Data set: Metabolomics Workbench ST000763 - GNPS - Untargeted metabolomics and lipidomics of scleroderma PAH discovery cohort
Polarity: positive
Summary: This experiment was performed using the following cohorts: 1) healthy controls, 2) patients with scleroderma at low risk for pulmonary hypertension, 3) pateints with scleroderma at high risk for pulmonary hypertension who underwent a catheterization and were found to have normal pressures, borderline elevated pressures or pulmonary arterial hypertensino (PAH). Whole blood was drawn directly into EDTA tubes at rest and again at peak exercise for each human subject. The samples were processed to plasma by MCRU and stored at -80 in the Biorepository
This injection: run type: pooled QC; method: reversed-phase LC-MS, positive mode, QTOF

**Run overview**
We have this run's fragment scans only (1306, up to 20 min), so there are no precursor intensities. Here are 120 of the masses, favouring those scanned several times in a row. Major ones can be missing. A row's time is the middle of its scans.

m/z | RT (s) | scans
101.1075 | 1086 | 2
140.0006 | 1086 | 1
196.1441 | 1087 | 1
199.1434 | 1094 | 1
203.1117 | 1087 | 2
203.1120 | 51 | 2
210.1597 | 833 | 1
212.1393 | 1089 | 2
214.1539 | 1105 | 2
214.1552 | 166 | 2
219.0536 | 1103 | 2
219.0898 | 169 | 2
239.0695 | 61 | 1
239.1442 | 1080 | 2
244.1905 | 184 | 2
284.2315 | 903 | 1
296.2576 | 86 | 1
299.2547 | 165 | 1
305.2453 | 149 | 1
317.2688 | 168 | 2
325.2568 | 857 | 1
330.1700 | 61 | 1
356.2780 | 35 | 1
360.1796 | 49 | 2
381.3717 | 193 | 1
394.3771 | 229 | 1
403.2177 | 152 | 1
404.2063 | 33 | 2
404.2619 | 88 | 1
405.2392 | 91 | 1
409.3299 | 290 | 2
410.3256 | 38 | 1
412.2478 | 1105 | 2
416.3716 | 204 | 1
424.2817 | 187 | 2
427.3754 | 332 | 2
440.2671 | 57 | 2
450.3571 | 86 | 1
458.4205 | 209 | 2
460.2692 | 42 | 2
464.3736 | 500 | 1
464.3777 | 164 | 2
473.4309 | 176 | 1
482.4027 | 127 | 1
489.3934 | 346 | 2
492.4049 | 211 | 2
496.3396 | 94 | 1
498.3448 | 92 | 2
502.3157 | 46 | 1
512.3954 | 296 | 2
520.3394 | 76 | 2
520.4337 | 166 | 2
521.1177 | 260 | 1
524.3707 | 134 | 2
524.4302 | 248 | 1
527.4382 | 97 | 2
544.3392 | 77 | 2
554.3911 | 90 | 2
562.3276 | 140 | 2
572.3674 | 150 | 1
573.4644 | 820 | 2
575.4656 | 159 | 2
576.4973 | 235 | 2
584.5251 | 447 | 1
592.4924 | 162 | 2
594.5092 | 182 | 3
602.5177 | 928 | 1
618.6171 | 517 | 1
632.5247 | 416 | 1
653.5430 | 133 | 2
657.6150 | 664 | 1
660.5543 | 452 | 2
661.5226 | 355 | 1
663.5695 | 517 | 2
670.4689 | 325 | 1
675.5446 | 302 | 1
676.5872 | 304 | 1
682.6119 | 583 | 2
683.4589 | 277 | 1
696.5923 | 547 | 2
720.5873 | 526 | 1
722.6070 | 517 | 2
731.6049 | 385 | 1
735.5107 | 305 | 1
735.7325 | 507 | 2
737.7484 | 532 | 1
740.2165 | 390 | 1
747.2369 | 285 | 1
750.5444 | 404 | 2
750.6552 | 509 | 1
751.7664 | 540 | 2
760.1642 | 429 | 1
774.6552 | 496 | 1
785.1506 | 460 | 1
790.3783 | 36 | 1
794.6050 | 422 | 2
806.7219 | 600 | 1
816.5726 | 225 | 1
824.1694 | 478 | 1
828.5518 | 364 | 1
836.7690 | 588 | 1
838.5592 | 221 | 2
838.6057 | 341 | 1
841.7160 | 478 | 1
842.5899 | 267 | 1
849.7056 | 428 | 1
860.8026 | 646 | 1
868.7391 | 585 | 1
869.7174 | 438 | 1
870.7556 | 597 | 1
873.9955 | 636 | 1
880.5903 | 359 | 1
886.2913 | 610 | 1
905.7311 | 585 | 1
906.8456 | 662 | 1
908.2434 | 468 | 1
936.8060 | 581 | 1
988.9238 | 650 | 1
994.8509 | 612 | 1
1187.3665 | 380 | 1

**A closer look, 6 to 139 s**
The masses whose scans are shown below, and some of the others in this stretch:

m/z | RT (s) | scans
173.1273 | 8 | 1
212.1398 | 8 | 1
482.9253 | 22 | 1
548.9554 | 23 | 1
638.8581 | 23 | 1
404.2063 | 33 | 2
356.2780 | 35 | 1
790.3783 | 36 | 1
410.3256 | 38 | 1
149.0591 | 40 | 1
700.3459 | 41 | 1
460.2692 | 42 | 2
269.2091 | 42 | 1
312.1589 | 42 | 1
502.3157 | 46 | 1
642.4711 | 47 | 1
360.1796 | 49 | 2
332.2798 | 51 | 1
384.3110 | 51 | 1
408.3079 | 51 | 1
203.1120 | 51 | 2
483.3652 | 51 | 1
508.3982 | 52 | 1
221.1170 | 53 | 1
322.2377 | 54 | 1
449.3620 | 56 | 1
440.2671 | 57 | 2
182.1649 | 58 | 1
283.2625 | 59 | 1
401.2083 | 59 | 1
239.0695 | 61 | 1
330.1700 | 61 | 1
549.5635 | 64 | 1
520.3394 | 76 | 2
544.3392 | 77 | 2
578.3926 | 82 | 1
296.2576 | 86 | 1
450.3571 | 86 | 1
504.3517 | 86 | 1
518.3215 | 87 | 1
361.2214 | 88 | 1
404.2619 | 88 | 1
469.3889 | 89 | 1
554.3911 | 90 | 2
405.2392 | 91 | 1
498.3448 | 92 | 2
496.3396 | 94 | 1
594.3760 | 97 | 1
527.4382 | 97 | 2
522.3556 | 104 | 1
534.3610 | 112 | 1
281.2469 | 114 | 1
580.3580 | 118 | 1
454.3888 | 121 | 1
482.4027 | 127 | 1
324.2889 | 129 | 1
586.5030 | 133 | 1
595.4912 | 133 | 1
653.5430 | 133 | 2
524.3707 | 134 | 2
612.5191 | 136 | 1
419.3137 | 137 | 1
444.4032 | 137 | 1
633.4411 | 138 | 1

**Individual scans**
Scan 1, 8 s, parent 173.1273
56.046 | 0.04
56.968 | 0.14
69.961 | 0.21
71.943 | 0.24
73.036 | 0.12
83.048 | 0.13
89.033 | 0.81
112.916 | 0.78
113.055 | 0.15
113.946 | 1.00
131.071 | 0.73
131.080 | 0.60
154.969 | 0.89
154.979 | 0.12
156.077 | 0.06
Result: Mass differences fit C3H6 to 131.080. No formula scored well. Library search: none.

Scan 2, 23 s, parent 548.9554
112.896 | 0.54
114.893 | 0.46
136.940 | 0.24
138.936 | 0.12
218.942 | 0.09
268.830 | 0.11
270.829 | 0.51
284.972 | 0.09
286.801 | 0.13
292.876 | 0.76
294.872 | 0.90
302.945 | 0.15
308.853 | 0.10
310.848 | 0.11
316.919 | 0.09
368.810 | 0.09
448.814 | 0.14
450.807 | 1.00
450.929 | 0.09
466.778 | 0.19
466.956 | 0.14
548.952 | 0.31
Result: Reads as inorganic or metal-containing ion. Estimated probability 0.80.

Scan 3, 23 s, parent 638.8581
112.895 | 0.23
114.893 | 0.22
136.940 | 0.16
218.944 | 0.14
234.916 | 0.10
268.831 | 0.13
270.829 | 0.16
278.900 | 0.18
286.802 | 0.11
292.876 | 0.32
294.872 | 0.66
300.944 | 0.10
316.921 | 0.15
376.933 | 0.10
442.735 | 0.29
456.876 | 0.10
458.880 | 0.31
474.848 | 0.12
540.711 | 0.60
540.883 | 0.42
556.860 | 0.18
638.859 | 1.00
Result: Reads as inorganic or metal-containing ion. Estimated probability 0.80.

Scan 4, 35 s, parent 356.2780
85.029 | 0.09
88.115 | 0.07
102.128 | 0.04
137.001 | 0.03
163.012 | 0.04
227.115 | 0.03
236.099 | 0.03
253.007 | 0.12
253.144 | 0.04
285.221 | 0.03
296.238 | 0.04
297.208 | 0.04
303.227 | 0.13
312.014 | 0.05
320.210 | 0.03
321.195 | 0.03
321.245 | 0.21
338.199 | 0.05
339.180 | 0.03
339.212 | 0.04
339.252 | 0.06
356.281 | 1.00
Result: Ion formula probably C20H38NO4+. A better scan would help confirm this.

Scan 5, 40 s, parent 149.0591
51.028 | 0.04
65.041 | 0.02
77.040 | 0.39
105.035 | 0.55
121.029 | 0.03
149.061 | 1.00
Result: Ion formula probably C9H9O2+. May be an in-source fragment.

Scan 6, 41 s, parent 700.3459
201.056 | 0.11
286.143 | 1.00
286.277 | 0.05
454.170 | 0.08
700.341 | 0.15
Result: No formula scored well. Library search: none.

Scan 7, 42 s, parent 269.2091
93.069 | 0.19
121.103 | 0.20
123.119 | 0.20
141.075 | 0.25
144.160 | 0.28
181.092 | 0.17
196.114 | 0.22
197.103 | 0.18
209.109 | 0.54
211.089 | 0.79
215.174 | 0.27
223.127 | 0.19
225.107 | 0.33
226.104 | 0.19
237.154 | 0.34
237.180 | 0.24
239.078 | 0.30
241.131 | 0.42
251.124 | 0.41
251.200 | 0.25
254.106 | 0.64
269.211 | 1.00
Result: No formula scored well. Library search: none.

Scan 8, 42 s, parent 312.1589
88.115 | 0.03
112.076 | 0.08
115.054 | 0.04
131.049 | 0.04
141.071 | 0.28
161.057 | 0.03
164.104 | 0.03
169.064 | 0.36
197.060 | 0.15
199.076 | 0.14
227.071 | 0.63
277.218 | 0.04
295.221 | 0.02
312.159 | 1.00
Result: Tentatively Piperettine, O=C(C=CC=CC=Cc1ccc2c(c1)OCO2)N1CCCCC1 (C19H21NO3, [M+H]+). Estimated probability 0.70. Likely class: Benzodioxoles.
Candidates for C19H21NO3 [M+H]+, with the chance of each: Piperettine, O=C(C=CC=CC=Cc1ccc2c(c1)OCO2)N1CCCCC1: 70%; not listed: 30%
Peak assignments: 112.076 C6H10NO+; 115.054 C9H7+ (C10H15NO3 lost); 131.049 C9H7O+ (C10H15NO2 lost); 141.071 C11H9+ (C8H13NO3 lost); 169.064 C12H9O+ (C7H13NO2 lost); 197.060 C13H9O2+ (C6H13NO lost); 199.076 C13H11O2+ (C6H11NO lost); 227.071 C14H11O3+ (C5H11N lost); 312.159 C19H22NO3+ precursor

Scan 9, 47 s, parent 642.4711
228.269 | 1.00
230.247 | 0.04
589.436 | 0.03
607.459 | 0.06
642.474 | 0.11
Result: Ranked ion formulas (unconfirmed): C39H64NO6+ 0.27. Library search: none.

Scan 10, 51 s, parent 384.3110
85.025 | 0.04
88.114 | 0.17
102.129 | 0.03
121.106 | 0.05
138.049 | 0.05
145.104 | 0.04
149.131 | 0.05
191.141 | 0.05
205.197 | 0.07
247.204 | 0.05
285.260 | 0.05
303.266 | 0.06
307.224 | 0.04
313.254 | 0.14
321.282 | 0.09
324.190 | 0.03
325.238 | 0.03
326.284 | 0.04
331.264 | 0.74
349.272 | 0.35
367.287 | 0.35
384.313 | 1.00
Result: Ion C22H42NO4+, likely [M+NH4]+ of C22H38O4; structure open. Estimated probability 0.77.
Candidates for C22H38O4 [M+NH4]+, with the chance of each: 7-[2-(3-hydroxydec-1-enyl)-5-oxocyclopentyl]heptanoic acid, CCCCCCCC(O)C=CC1CCC(=O)C1CCCCCCC(=O)O: 10%; CCCCCCC(O)C=CC1CCC(=O)C1CCCCCCCC(=O)O: 4%; not listed: 86%
Peak assignments: 205.197 C15H25+ (C7H17NO4 lost); 313.254 C22H33O+; 325.238 C19H33O4+ (C3H9N lost); 331.264 C22H35O2+ (2 H2O + NH3 lost); 349.272 C22H37O3+ (H2O + NH3 lost); 367.287 C22H39O4+ (NH3 lost); 384.313 C22H42NO4+ precursor

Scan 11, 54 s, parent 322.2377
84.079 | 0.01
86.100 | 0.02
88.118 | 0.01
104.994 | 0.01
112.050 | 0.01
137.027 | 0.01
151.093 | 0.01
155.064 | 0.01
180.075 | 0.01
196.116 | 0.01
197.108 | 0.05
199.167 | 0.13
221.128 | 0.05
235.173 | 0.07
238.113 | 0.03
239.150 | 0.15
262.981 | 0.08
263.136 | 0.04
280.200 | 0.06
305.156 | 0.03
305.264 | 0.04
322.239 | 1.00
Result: Ion formula probably C19H32NO3+.

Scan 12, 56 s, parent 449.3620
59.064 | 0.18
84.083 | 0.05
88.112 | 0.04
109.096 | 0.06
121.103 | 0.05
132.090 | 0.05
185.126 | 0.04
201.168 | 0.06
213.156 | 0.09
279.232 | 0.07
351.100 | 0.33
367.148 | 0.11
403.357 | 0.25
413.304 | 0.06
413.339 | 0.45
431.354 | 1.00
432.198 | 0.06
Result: Mass differences fit H2O to 431.354, CH2O2 to 403.357. No formula scored well. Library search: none.

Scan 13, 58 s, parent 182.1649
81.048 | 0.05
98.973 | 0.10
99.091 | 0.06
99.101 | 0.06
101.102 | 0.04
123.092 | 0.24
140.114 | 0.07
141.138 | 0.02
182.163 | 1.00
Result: Mass differences fit C3H9N to 123.092. Low-mass fragments fit 141.138 C8H17N2+, 123.092 C7H11N2+, 99.091 C5H11N2+. No formula scored well. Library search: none.

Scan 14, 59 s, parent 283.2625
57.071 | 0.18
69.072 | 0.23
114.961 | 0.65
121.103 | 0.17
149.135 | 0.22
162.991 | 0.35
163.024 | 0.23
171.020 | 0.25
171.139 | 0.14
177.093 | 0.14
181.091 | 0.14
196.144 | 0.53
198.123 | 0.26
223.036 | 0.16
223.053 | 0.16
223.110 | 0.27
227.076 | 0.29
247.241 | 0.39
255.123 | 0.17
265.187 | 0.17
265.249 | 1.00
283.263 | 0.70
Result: Ion formula probably C18H35O2+.

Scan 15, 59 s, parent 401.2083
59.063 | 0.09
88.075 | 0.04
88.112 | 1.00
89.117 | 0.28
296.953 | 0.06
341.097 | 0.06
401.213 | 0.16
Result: Low-mass fragments fit 88.112 C5H14N+. Ranked ion formulas (unconfirmed): C22H29N2O5+ 0.12. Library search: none.

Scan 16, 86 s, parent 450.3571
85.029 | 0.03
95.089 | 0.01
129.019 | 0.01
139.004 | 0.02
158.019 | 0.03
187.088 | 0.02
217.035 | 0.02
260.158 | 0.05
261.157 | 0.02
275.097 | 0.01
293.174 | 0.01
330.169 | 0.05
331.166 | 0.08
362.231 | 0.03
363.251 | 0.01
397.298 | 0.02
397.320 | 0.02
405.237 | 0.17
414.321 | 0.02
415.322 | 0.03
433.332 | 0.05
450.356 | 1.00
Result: Ion formula probably C27H48NO4+. A better scan would help confirm this.

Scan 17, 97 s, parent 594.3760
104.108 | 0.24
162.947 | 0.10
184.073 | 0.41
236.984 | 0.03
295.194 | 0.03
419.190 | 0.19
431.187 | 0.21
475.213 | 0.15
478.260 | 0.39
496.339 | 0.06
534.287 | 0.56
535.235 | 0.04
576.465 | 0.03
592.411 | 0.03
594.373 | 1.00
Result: Ion formula C29H57NO9P+; adduct and structure open.

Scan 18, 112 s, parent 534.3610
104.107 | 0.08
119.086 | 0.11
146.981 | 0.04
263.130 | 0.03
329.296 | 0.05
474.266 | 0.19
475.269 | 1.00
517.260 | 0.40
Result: Low-mass fragments fit 119.086 C9H11+, 104.107 C5H14NO+. No formula scored well. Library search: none.

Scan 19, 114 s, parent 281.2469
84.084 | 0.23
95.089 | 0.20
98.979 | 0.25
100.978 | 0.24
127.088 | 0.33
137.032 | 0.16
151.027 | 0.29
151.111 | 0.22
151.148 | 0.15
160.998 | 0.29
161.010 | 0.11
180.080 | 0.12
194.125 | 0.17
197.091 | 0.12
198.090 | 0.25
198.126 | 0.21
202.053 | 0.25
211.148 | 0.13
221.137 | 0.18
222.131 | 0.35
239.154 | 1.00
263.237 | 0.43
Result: Ion formula probably C18H33O2+.

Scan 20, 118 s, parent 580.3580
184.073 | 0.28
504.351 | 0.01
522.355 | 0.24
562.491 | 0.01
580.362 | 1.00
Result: Ranked ion formulas (unconfirmed): C28H55NO9P+ 0.20. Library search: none.

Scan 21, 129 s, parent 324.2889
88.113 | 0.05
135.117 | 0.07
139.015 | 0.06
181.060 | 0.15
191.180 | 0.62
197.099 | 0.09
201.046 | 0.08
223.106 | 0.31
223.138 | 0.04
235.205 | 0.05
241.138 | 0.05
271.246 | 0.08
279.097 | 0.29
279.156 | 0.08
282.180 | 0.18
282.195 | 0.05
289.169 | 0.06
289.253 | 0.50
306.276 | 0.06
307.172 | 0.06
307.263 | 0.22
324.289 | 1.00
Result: Ion formula C20H38NO2+; adduct and structure open. A better scan would help confirm this. Estimated probability 0.95.
Peak assignments: 88.113 C5H14N+; 135.117 C10H15+ (C10H23NO2 lost); 191.180 C14H23+ (C6H15NO2 lost); 235.205 C16H27O+ (C4H11NO lost); 289.253 C20H33O+ (H2O + NH3 lost); 307.263 C20H35O2+ (NH3 lost); 324.289 C20H38NO2+ precursor

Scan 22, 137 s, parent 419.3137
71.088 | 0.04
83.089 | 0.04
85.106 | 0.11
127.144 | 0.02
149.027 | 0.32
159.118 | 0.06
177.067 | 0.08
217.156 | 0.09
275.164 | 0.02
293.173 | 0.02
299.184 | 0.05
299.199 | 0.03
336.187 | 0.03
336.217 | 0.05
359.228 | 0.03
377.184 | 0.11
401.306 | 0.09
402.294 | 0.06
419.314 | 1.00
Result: Ion formula probably C26H43O4+.

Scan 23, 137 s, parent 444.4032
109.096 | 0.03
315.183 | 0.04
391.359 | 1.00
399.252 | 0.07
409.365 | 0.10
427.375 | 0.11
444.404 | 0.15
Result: Mass differences fit H2O + NH3 to 409.365. Ranked ion formulas (unconfirmed): C26H54NO4+ 0.56. The first would be C26H50O4 as [M+NH4]+. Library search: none.

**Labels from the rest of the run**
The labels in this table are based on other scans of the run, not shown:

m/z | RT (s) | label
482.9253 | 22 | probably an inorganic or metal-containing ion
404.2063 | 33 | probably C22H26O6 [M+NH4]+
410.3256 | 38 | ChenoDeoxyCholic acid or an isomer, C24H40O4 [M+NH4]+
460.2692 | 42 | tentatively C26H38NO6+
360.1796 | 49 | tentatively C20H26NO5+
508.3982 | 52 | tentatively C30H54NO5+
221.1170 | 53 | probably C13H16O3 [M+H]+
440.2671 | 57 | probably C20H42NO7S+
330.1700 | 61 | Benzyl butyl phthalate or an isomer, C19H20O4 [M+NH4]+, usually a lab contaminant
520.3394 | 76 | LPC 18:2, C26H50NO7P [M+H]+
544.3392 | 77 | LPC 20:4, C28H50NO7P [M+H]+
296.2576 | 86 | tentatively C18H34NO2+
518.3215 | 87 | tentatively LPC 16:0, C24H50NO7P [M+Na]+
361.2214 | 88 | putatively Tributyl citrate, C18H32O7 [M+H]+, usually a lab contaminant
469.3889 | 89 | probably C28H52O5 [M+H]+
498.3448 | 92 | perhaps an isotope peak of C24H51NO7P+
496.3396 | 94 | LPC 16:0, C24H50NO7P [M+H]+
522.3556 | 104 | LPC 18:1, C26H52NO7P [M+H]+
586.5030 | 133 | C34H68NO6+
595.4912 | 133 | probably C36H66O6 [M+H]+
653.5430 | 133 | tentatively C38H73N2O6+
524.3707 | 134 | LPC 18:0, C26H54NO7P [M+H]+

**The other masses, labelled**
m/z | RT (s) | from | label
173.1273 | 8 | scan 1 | unknown
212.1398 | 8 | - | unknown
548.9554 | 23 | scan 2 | probably an inorganic or metal-containing ion
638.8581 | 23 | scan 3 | probably an inorganic or metal-containing ion
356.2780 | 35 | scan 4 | tentatively C20H38NO4+
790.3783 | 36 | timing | probably [2M+NH4]+ of the molecule that gives 404.2063 (C22H26O6)
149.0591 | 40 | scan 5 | tentatively C9H9O2+
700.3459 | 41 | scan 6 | unknown
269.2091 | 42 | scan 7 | unknown
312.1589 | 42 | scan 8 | tentatively Piperettine, C19H21NO3 [M+H]+
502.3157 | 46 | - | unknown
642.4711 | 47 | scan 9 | unknown
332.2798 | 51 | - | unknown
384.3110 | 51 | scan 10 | probably C22H38O4 [M+NH4]+
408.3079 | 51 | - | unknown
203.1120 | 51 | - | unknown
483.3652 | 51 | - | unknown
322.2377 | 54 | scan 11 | tentatively C19H32NO3+
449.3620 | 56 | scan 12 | unknown
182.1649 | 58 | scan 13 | unknown
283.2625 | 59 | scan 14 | tentatively C18H35O2+
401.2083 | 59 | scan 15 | unknown
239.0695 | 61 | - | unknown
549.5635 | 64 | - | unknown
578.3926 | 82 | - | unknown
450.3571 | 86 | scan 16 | tentatively C27H48NO4+
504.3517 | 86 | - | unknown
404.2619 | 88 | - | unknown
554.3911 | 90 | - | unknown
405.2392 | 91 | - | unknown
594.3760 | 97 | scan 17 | probably C29H57NO9P+
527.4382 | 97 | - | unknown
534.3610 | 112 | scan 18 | unknown
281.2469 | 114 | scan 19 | tentatively C18H33O2+
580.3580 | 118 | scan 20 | unknown
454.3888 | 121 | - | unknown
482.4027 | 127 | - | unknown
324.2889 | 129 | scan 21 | probably C20H38NO2+
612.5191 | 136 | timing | probably [M+NH4]+ of the molecule that gives 595.4912 (C36H66O6)
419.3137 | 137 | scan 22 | tentatively C26H43O4+
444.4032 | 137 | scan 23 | unknown
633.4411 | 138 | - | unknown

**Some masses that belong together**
- At 33 s, 2 masses probably come from one molecule, C22H26O6: 404.2063 [M+NH4]+ and 790.3783 [2M+NH4]+.
- At 133 s, 2 masses probably come from one molecule, C36H66O6: 595.4912 [M+H]+ and 612.5191 [M+NH4]+.